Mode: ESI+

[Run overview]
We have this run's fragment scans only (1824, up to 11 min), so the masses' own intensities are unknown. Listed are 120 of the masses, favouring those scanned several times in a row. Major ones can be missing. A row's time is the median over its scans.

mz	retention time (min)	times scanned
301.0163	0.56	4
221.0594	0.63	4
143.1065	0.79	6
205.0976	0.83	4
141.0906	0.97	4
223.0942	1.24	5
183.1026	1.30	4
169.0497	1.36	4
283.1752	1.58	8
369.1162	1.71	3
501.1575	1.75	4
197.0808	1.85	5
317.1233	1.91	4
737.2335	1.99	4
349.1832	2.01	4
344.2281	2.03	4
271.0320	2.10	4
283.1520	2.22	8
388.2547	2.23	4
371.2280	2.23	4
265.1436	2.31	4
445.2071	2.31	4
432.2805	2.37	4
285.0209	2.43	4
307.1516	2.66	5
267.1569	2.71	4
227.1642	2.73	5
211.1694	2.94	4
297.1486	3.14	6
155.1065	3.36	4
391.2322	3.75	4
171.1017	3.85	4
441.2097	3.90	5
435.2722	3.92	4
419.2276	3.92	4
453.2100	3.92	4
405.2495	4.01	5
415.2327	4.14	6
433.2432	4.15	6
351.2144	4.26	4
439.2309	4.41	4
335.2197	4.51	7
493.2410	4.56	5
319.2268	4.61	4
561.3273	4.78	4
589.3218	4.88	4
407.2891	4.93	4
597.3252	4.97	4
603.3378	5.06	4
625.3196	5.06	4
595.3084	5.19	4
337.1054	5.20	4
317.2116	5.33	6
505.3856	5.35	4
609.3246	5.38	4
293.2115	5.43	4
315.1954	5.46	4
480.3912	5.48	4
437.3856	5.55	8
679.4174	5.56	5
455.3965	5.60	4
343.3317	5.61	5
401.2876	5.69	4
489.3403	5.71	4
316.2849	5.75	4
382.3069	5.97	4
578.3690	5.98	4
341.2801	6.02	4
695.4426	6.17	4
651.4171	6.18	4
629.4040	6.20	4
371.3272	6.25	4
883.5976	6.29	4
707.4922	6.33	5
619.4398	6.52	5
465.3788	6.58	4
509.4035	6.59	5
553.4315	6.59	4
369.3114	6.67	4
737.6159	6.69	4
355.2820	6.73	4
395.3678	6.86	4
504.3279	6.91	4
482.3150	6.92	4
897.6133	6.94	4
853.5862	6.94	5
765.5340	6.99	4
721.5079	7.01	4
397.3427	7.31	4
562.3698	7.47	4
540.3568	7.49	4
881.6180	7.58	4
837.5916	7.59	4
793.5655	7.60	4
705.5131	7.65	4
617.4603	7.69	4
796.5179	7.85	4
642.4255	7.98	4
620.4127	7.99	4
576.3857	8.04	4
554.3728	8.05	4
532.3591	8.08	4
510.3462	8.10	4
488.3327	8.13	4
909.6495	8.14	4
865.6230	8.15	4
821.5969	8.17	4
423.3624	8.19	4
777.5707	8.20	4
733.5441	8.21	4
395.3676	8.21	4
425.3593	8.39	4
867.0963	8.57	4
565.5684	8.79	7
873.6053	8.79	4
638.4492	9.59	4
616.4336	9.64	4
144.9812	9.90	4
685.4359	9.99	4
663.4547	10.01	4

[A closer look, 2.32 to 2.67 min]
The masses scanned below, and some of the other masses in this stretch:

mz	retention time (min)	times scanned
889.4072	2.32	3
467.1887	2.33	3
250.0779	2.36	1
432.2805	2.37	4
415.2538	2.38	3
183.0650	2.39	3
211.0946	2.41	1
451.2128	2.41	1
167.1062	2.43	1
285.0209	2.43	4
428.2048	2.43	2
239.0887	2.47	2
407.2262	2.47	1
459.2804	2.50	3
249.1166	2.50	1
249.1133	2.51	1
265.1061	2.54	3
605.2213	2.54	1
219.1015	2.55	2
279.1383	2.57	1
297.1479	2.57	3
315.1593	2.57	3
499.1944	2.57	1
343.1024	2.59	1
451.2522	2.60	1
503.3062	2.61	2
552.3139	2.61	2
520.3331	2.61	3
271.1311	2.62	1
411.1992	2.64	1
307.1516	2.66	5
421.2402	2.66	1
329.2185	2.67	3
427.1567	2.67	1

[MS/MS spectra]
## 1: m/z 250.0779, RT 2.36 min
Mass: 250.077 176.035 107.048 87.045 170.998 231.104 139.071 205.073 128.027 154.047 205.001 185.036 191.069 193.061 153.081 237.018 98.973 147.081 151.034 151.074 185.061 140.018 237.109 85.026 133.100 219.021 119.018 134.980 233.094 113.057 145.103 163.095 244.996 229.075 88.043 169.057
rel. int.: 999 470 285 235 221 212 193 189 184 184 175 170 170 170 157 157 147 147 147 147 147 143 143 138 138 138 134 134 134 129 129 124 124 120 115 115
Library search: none. No confident formula.

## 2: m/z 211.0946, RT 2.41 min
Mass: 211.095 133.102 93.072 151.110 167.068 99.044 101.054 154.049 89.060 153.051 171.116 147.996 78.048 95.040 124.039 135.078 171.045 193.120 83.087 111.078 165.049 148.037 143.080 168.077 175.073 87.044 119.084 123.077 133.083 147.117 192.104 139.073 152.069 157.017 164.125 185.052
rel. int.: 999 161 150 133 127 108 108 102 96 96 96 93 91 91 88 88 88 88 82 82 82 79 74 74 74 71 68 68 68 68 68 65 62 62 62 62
Best ion formula, uncertain: C9H16NaO4+. This scan alone may not settle the call.

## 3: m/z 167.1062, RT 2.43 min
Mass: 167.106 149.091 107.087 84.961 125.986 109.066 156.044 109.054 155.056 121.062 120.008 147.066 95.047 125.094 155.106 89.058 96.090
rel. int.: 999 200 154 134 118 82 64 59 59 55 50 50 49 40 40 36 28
Best ion formula, uncertain: C10H15O2+. This scan alone may not settle the call.

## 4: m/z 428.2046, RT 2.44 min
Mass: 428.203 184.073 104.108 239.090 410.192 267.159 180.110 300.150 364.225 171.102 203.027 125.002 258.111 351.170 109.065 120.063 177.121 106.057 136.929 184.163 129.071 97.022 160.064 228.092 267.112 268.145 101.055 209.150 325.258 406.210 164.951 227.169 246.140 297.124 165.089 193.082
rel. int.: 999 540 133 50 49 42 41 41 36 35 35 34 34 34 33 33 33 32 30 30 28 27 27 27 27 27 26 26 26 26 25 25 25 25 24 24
A weak lead: LPC 9:1;O2, C17H34NO9P, [M+H]+. Confidence 0.58.
Annotated peaks:
109.065 C7H9O+
171.102 C9H15O3+
184.073 C5H15NO4P+
267.159 C15H23O4+
297.124 C15H22O4P+
410.192 C17H33NO8P+ loss of H2O
428.203 C17H35NO9P+ (precursor)

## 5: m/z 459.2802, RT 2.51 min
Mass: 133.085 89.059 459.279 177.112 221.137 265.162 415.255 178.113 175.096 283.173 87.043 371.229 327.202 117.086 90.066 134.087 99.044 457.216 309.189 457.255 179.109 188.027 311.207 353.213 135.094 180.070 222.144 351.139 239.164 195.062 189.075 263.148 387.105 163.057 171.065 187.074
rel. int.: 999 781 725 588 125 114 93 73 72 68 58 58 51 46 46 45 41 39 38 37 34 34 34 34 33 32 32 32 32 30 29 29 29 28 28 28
[M+H]+ of C20H42O11, probably decaethylene glycol, OCCOCCOCCOCCOCCOCCOCCOCCOCCOCCO. This scan alone may not settle the call. Confidence 0.77.
Annotated peaks:
87.043 C4H7O2+
89.059 C4H9O2+ from *CCOCCO
99.044 C5H7O2+
133.085 C6H13O3+ from *CCOCCOCCO
175.096 C8H15O4+
177.112 C8H17O4+ from *CCOCCOCCOCCO
221.137 C10H21O5+ from *CCOCCOCCOCCOCCO
327.202 C14H31O8+ from *OCCOCCOCCOCCOCCOCCOCCO
415.255 C18H39O10+ loss of C2H4O
459.279 C20H43O11+ (precursor)
Candidates for C20H42O11 [M+H]+, with the chance of each:
decaethylene glycol, OCCOCCOCCOCCOCCOCCOCCOCCOCCOCCO, p=0.77
something else, p=0.23

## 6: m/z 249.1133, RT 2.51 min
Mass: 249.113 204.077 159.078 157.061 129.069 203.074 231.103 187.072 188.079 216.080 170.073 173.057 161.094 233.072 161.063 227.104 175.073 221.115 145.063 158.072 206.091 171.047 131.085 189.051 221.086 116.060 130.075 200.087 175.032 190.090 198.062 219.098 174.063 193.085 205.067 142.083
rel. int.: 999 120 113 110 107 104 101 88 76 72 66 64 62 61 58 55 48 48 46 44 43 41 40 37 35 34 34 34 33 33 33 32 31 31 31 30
The ion is C14H17O4+. This scan alone may not settle the call.

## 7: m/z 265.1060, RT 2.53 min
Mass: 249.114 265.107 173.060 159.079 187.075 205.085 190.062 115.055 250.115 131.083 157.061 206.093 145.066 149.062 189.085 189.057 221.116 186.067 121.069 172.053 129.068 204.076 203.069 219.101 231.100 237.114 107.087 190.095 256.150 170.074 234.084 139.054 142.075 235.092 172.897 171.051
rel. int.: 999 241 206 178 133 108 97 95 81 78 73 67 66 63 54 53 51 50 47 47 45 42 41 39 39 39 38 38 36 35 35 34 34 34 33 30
Best ion formula, uncertain: C14H17O5+. This scan alone may not settle the call.

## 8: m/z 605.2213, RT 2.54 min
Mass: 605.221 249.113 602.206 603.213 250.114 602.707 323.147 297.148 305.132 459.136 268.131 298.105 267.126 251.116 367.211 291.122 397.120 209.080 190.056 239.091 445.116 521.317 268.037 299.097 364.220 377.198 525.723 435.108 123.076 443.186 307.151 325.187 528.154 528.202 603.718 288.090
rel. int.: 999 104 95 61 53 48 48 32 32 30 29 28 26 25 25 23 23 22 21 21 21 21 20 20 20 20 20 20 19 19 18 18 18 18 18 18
The ion is C28H38NaO13+. This scan alone may not settle the call.

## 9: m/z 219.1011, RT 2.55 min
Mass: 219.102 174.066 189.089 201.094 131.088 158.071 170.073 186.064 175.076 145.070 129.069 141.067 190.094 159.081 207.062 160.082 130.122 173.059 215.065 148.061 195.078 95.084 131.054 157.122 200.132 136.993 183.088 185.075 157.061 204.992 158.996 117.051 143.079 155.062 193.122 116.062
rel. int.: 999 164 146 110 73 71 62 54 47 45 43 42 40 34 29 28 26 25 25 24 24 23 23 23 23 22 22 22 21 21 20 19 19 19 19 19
The ion is C13H15O3+.

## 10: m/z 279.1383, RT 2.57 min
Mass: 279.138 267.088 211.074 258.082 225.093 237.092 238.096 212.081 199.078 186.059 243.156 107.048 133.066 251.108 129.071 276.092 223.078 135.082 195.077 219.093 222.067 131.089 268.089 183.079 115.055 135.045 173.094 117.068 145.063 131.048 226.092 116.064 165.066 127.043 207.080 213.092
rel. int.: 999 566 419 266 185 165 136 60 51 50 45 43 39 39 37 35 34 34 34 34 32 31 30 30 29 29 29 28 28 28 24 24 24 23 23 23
Best ion formula, uncertain: C19H19O2+. This scan alone may not settle the call.

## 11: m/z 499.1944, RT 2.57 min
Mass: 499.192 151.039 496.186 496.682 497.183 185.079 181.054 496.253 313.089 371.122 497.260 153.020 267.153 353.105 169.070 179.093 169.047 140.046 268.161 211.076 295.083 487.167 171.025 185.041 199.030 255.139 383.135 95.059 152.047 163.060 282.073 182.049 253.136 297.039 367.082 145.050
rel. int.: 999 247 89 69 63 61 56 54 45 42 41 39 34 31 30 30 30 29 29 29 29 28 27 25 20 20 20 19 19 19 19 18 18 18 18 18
Best ion formula, uncertain: C25H32NaO9+. This scan alone may not settle the call.

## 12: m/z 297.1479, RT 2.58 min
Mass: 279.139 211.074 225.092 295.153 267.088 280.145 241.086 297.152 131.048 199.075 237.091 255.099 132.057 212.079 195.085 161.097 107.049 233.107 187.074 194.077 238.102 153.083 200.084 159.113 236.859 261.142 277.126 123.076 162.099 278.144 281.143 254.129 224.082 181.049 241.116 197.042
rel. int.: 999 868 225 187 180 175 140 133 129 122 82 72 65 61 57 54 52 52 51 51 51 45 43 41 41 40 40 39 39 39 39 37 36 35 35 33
C19H21O3+; most likely C19H20O3 as [M+H]+. No structure assigned.

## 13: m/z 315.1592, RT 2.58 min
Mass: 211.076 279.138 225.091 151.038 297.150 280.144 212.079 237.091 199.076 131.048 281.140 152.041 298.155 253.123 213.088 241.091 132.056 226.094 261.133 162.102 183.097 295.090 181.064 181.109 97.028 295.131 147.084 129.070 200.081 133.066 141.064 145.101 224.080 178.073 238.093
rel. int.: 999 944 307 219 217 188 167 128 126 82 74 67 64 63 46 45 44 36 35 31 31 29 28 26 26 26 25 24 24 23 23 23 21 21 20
Tentatively Oc1ccc2cc1Oc1ccc(cc1)CCC(O)CC(O)CC2 or a related isomer (C19H22O4, [M+H]+). Confidence 0.51.
Annotated peaks:
131.048 C9H7O+ loss of C10H16O3
151.038 C8H7O3+ loss of C11H16O
199.076 C13H11O2+ loss of C6H12O2
211.076 C14H11O2+ loss of C5H12O2
225.091 C15H13O2+ loss of C4H10O2
237.091 C16H13O2+
279.138 C19H19O2+ loss of 2 H2O
Candidates for C19H22O4 [M+H]+, with the chance of each:
Oc1ccc2cc1Oc1ccc(cc1)CCC(O)CC(O)CC2, p=0.27
Oc1ccc2cc1Oc1ccc(cc1)CCCCC(O)C(O)C2 (in silico), p=0.04
Oc1ccc2cc1Oc1ccc(cc1)C(O)CCCC(O)CC2, p=0.04
Oc1ccc2cc1Oc1ccc(cc1)C(O)CC(O)CCCC2, p=0.03
something else, p=0.62

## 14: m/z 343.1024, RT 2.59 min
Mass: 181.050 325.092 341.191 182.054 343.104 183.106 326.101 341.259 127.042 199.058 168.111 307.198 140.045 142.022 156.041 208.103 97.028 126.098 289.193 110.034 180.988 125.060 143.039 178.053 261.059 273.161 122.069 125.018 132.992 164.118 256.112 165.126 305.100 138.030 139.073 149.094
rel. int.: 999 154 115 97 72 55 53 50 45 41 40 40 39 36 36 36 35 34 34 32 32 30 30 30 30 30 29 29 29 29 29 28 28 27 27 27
The ion is C15H19O9+. This scan alone may not settle the call.

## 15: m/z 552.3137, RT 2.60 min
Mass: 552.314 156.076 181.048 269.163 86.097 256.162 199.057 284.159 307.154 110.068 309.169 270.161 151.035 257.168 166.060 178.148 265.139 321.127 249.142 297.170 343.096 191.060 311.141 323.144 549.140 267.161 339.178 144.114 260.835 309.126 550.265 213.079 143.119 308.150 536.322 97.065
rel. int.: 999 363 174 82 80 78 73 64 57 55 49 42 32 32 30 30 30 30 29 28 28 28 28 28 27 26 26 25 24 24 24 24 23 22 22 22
Best ion formula, uncertain: C25H42N7O7+. Confidence 0.59.
Annotated peaks:
86.097 C5H12N+
97.065 C6H9O+
143.119 C7H15N2O+
151.035 C3H7N2O5+
156.076 C6H10N3O2+
166.060 C7H8N3O2+
181.048 C7H7N3O3+•
191.060 C13H7N2+
270.161 C18H22O2+•
307.154 C17H23O5+
309.169 C17H25O5+
552.314 C25H42N7O7+ (precursor)
Candidates for C25H41N7O7 [M+H]+, with the chance of each:
CC(C)CC(NC(=O)C(CO)NC(=O)C1CCCN1C(=O)C(N)C(C)C)C(=O)NC(Cc1cnc[nH]1)C(=O)O, p=0.15
CCC(C)C(NC(C)=O)C(=O)NC(CCC(N)=O)C(=O)NC(C(=O)NC(Cc1cnc[nH]1)C(=O)O)C(C)CC (in silico), p=0.05
CCC(C)C(NC(=O)C(NC(=O)C1CCCN1C(=O)C(N)CO)C(C)C)C(=O)NC(Cc1cnc[nH]1)C(=O)O (in silico), p=0.03
something else, p=0.77

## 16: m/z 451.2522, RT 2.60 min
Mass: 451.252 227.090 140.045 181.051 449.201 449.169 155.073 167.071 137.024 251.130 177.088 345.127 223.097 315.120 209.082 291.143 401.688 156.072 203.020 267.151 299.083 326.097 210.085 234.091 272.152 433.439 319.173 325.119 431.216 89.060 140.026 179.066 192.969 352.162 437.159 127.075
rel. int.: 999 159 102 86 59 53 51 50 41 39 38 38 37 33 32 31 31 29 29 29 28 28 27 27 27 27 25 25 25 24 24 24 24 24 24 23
Best ion formula, uncertain: C19H40NaO10+. Another ion of the same compound would help confirm this.

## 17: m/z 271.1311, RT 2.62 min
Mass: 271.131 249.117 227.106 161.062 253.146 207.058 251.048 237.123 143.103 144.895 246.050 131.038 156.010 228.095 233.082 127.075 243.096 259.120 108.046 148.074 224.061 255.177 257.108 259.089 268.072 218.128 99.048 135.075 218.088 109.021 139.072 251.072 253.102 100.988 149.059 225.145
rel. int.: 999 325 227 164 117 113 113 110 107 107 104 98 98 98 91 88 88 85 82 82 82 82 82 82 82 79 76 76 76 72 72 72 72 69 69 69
Best ion formula, uncertain: C15H20NaO3+. This scan alone may not settle the call.

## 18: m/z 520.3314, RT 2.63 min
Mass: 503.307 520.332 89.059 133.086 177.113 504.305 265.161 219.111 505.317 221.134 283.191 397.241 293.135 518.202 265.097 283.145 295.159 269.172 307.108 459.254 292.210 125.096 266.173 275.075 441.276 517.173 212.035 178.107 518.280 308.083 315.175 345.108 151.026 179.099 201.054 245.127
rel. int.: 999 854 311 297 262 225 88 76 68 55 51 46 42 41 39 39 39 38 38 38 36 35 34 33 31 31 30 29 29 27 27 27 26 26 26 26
[M+NH4]+ of C22H46O12, probably undecaethylene glycol, OCCOCCOCCOCCOCCOCCOCCOCCOCCOCCOCCO. This scan alone may not settle the call. Confidence 0.85.
Annotated peaks:
89.059 C4H9O2+ from *CCOCCO
133.086 C6H13O3+ from *CCOCCOCCO
177.113 C8H17O4+ from *CCOCCOCCOCCO
283.191 C16H27O4+
503.307 C22H47O12+ loss of NH3
520.332 C22H50NO12+ (precursor)
Candidates for C22H46O12 [M+NH4]+, with the chance of each:
undecaethylene glycol, OCCOCCOCCOCCOCCOCCOCCOCCOCCOCCOCCO, p=0.85
something else, p=0.15

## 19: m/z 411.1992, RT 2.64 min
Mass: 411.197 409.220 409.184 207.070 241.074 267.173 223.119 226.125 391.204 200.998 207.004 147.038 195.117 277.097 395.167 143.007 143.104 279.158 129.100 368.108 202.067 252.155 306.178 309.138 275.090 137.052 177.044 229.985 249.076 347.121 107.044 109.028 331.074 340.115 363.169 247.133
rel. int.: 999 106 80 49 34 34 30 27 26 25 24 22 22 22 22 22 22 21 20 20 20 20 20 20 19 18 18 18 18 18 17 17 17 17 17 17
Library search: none. No confident formula. Losses from the precursor: C5H8O4 to 279.158.

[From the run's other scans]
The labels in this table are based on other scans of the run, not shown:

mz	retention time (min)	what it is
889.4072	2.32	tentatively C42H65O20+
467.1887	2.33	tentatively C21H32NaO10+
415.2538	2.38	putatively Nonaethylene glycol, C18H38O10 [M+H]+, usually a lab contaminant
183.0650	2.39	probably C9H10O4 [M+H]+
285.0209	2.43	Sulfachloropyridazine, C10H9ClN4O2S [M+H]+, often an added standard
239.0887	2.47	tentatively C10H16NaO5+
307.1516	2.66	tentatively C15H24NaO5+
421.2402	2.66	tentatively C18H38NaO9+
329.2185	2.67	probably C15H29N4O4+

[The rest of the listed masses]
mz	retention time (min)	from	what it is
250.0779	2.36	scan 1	not assigned
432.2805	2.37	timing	probably [M+NH4]+ of the molecule that gives 415.2538 (putatively Nonaethylene glycol), usually a lab contaminant
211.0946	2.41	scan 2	tentatively C9H16NaO4+
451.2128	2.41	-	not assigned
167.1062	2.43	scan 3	tentatively C10H15O2+
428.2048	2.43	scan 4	tentatively LPC 9:1;O2, C17H34NO9P [M+H]+
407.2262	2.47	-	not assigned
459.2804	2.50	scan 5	likely decaethylene glycol, C20H42O11 [M+H]+, usually a lab contaminant
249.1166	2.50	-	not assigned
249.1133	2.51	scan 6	probably C14H17O4+
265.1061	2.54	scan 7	tentatively C14H17O5+
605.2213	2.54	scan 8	probably C28H38NaO13+
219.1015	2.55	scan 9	probably C13H15O3+
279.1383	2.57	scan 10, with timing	probably [M+H-2H2O]+ of the molecule that gives 315.1593 (tentatively Oc1ccc2cc1Oc1ccc(cc1)CCC(O)CC(O)CC2 or an isomer)
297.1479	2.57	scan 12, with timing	probably [M+H-H2O]+ of the molecule that gives 315.1593 (tentatively Oc1ccc2cc1Oc1ccc(cc1)CCC(O)CC(O)CC2 or an isomer)
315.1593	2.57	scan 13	tentatively Oc1ccc2cc1Oc1ccc(cc1)CCC(O)CC(O)CC2 or an isomer, C19H22O4 [M+H]+
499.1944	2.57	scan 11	tentatively C25H32NaO9+
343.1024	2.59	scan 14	probably C15H19O9+
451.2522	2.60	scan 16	tentatively C19H40NaO10+
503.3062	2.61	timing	probably [M+H]+ of the molecule that gives 520.3331 (likely undecaethylene glycol), usually a lab contaminant
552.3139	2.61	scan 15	tentatively C25H42N7O7+
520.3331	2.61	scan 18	likely undecaethylene glycol, C22H46O12 [M+NH4]+, usually a lab contaminant
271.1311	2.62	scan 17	tentatively C15H20NaO3+
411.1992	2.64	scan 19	not assigned
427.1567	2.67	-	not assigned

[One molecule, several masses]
- At 2.38 min, 2 masses probably come from one molecule, putatively Nonaethylene glycol (C18H38O10), usually a lab contaminant: 415.2538 [M+H]+ and 432.2805 [M+NH4]+.
- At 2.57 min, 3 masses probably come from one molecule, tentatively Oc1ccc2cc1Oc1ccc(cc1)CCC(O)CC(O)CC2 or an isomer (C19H22O4): 315.1593 [M+H]+, 297.1479 [M+H-H2O]+ and 279.1383 [M+H-2H2O]+.
- At 2.61 min, 2 masses probably come from one molecule, likely undecaethylene glycol (C22H46O12), usually a lab contaminant: 520.3331 [M+NH4]+ and 503.3062 [M+H]+.